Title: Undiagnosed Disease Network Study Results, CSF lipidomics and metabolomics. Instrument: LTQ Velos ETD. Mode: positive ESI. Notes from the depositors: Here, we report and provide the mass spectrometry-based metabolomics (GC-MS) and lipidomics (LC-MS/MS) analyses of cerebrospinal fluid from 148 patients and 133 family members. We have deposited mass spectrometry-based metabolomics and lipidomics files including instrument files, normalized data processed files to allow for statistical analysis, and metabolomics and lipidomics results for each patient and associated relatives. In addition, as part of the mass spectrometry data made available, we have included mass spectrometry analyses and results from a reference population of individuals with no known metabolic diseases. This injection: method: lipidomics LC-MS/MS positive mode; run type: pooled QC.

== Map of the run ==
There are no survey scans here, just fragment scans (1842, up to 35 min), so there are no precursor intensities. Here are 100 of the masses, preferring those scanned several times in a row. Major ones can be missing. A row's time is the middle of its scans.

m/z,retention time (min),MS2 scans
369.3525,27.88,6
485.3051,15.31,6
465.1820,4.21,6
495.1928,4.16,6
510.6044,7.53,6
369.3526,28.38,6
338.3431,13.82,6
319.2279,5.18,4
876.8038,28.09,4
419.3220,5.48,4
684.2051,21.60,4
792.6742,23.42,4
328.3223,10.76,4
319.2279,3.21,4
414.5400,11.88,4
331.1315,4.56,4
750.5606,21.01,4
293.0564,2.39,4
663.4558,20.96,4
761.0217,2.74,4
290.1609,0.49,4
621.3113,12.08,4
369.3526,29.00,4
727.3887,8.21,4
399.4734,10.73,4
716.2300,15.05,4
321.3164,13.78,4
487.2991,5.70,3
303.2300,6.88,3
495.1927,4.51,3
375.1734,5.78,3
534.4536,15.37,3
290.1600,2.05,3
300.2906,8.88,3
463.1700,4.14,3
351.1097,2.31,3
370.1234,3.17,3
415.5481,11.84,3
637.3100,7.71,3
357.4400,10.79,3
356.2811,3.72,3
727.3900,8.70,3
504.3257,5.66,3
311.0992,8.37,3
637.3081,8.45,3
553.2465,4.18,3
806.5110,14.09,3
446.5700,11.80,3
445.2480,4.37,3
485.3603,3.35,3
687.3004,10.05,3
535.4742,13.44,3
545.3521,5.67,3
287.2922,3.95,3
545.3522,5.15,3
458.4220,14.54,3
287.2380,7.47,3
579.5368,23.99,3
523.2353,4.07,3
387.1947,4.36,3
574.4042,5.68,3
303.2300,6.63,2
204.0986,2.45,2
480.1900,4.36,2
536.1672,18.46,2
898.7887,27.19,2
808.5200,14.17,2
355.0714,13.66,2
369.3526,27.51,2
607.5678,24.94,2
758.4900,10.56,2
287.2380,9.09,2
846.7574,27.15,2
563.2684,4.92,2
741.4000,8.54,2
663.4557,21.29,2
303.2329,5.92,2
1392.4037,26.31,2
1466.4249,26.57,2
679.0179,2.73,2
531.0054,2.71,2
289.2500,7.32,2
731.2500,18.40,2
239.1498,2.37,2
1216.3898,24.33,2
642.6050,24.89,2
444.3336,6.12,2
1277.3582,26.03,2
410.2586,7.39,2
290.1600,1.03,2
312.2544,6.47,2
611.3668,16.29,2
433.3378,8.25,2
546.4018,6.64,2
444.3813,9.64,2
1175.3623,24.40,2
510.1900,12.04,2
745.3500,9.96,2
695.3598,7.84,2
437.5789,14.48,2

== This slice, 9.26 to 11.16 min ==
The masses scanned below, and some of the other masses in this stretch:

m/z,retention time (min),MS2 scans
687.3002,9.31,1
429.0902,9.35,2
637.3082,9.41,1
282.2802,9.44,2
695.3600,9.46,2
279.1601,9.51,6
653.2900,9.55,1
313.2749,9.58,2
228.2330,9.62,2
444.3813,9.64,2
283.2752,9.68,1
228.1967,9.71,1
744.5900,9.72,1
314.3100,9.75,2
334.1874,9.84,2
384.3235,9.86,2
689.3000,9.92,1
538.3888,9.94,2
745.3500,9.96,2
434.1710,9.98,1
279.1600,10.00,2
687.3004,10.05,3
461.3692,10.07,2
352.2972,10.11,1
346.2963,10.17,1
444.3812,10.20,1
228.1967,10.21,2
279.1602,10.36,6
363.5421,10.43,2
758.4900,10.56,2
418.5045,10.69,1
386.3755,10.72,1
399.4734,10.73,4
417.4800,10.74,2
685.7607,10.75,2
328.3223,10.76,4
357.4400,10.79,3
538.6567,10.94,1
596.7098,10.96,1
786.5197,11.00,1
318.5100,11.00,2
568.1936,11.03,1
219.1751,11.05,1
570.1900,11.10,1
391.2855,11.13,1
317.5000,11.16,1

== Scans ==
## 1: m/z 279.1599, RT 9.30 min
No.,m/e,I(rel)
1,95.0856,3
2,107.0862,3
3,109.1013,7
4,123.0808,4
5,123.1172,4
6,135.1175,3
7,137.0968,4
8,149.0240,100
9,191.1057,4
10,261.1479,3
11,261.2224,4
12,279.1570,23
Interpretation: Ion C16H23O4+, likely [M+H]+ of C16H22O4; structure open. Confidence 0.95. Likely class: Benzene and substituted derivatives.
Peak assignments:
- 109.1013 C8H13+
- 123.0808 C8H11O+
- 137.0968 C9H13O+
- 149.0240 C8H5O3+
- 279.1570 C16H23O4+ (precursor)

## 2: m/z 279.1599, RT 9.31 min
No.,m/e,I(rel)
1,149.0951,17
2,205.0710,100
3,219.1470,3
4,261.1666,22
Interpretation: The ion is C16H23O4+. A better scan would help confirm this. Much of the strong signal is not assigned to this ion.

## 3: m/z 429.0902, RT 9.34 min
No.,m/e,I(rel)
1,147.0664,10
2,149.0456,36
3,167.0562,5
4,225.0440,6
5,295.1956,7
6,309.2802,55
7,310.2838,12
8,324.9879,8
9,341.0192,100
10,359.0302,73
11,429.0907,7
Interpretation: Likely siloxane background ion. Confidence 0.95.

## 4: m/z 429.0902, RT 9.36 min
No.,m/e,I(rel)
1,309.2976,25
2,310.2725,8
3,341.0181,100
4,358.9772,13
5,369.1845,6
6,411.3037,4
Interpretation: Likely siloxane background ion. Confidence 0.95.

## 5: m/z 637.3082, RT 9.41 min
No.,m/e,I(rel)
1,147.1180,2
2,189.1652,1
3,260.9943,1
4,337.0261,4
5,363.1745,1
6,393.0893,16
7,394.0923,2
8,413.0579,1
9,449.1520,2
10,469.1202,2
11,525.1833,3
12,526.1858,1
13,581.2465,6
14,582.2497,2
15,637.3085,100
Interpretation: Mass differences fit C4H8 to 581.2465. Fragments with one fitting formula: 147.1180 C11H15+.

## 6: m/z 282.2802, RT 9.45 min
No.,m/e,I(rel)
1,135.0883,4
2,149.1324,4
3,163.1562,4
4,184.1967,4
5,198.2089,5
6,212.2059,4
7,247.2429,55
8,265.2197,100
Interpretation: The ion is C18H36NO+. A better scan would help confirm this. Much of the strong signal is not assigned to this ion.

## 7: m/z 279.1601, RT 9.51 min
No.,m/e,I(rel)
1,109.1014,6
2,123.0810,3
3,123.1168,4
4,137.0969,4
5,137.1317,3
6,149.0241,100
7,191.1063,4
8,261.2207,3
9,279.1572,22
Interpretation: [M+H]+ of C16H22O4; a weak lead is Dibutyl phthalate, CCCCOC(=O)c1ccccc1C(=O)OCCCC or something close to it. Confidence 0.50. Likely class: Benzene and substituted derivatives.
Peak assignments:
- 109.1014 C8H13+
- 137.0969 C9H13O+
- 149.0241 C8H5O3+
- 279.1572 C16H23O4+ (precursor)

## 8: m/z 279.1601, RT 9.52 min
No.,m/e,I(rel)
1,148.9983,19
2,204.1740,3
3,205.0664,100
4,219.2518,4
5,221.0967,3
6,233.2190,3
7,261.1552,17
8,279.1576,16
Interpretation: The ion is C16H23O4+. A better scan would help confirm this. Much of the strong signal is not assigned to this ion.

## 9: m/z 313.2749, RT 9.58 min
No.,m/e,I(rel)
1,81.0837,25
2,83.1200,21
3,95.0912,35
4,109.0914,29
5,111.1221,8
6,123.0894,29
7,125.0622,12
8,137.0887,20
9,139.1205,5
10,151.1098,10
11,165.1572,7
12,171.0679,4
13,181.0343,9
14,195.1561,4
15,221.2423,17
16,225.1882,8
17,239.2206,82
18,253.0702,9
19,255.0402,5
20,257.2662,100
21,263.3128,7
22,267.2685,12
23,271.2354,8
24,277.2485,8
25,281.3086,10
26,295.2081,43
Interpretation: The ion is C19H37O3+. A better scan would help confirm this.

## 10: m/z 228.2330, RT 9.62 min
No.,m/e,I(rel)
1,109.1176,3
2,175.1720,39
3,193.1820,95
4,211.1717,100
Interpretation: The ion is C14H30NO+. A better scan would help confirm this. Much of the strong signal is not assigned to this ion.

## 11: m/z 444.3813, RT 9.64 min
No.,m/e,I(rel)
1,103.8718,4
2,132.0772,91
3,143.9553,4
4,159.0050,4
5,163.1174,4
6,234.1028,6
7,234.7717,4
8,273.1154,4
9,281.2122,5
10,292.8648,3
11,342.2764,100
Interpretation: Candidate ion formulas, none certain: C24H50N3O4+ 0.61. Top candidate: [M+H]+ of C24H49N3O4. Assuming C24H50N3O4+: assigned product ions: 342.2764 C18H36N3O3+, 132.0772 C4H10N3O2+.

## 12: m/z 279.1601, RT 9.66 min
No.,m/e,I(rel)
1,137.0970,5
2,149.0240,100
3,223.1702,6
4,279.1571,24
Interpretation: [M+H]+ of C16H22O4; a weak lead is Dibutyl phthalate, CCCCOC(=O)c1ccccc1C(=O)OCCCC or something close to it. Confidence 0.50. Likely class: Benzene and substituted derivatives.
Peak assignments:
- 137.0970 C9H13O+
- 149.0240 C8H5O3+
- 223.1702 C14H23O2+ loss of C2O2
- 279.1571 C16H23O4+ (precursor)

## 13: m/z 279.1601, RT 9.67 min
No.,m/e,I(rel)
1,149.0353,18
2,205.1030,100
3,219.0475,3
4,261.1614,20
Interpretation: Best ion formula, uncertain: C16H23O4+.

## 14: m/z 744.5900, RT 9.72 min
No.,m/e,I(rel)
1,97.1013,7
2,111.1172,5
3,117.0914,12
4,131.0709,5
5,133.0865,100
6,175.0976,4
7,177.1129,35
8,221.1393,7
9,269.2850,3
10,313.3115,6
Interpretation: Ion C38H82NO12+, likely [M+NH4]+ of C38H78O12; structure open. A better scan would help confirm this. Confidence 0.75.
Possible structures for C38H78O12 [M+NH4]+ (probability):
- CCCCCCCCCCCCCCCCOCCOCCOCCOCCOCCOCCOCCOCCOCCOCCOCCO (0.43)
- not listed (0.57)
Peak assignments:
- 97.1013 C7H13+
- 111.1172 C8H15+
- 117.0914 C6H13O2+
- 131.0709 C6H11O3+
- 133.0865 C6H13O3+
- 177.1129 C8H17O4+
- 221.1393 C10H21O5+
- 313.3115 C20H41O2+

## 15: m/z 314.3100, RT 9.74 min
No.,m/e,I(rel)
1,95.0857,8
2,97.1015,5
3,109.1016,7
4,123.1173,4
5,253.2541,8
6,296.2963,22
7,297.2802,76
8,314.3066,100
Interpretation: Fragments with one fitting formula: 109.1016 C8H13+, 97.1015 C7H13+, 95.0857 C7H11+.

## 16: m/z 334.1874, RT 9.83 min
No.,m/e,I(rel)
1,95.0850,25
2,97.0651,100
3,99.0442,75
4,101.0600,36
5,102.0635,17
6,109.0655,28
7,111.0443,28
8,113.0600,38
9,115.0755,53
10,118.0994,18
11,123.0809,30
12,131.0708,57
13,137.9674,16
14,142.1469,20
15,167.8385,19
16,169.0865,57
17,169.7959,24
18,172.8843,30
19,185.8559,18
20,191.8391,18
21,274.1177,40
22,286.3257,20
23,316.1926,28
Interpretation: Best ion formula, uncertain: C15H28NO7+. The call may need more than this one scan. Confidence 0.81.
Peak assignments:
- 95.0850 C7H11+
- 97.0651 C6H9O+
- 99.0442 C5H7O2+
- 101.0600 C5H9O2+
- 109.0655 C7H9O+
- 111.0443 C6H7O2+
- 113.0600 C6H9O2+
- 115.0755 C6H11O2+
- 123.0809 C8H11O+
- 131.0708 C6H11O3+
- 169.0865 C9H13O3+

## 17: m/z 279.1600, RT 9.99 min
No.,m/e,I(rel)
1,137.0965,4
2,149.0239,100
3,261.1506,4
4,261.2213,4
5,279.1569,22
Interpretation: [M+H]+ of C16H22O4; a weak lead is Dibutyl phthalate, CCCCOC(=O)c1ccccc1C(=O)OCCCC or something close to it. Confidence 0.50. Likely class: Benzene and substituted derivatives.
Peak assignments:
- 149.0239 C8H5O3+
- 279.1569 C16H23O4+ (precursor)

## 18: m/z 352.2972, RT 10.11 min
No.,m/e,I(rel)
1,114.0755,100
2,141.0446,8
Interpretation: Best ion formula, uncertain: C20H38N3O2+. A better scan would help confirm this. Much of the strong signal is not assigned to this ion.

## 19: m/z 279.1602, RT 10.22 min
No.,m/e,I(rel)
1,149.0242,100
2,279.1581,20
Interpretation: Ion C16H23O4+, likely [M+H]+ of C16H22O4; structure open. Confidence 0.91. Likely class: Benzene and substituted derivatives. A better scan would help confirm this.
Peak assignments:
- 149.0242 C8H5O3+
- 279.1581 C16H23O4+ (precursor)

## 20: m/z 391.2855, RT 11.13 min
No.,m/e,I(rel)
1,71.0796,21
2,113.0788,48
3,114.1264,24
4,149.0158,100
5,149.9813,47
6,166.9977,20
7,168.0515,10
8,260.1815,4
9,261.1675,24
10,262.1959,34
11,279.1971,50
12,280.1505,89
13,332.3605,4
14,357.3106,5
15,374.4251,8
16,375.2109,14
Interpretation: Best ion formula, uncertain: C24H39O4+. Much of the strong signal is not assigned to this ion.

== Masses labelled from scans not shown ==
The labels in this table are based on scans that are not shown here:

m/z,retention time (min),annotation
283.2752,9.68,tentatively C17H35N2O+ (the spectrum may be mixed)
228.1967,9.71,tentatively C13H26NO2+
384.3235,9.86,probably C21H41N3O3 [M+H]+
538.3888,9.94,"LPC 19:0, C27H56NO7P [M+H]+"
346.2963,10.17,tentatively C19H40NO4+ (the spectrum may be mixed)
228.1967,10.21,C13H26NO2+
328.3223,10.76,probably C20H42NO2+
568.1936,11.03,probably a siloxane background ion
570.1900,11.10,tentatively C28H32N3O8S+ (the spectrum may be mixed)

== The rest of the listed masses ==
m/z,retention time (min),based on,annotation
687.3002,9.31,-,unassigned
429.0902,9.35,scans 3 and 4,probably a siloxane background ion
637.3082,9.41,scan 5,unassigned
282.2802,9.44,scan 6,probably C18H36NO+ (the spectrum may be mixed)
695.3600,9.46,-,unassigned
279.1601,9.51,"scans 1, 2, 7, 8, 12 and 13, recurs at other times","tentatively Dibutyl phthalate or an isomer, C16H22O4 [M+H]+, usually a lab contaminant (perhaps background, or a peak's tail)"
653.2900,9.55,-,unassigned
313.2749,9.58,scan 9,probably C19H37O3+
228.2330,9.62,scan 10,probably C14H30NO+ (the spectrum may be mixed)
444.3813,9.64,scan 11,unassigned
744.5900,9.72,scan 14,probably C38H78O12 [M+NH4]+
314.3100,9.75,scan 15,unassigned
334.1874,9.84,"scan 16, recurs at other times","tentatively C15H28NO7+ (perhaps background, or a peak's tail)"
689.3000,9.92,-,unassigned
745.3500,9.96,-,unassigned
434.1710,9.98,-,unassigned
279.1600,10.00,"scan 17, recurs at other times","tentatively Dibutyl phthalate or an isomer, C16H22O4 [M+H]+, usually a lab contaminant (perhaps background, or a peak's tail)"
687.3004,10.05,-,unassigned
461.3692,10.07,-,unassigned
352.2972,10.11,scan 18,tentatively C20H38N3O2+ (the spectrum may be mixed)
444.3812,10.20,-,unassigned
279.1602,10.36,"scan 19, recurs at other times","probably C16H22O4 [M+H]+ (perhaps background, or a peak's tail)"
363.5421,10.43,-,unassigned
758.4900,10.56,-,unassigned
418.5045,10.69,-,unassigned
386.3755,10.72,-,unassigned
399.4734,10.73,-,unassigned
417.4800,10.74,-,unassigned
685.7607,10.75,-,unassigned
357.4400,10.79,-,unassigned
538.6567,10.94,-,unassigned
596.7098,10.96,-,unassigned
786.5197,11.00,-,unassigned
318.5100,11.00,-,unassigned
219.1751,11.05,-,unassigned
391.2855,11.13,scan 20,tentatively C24H39O4+ (the spectrum may be mixed)
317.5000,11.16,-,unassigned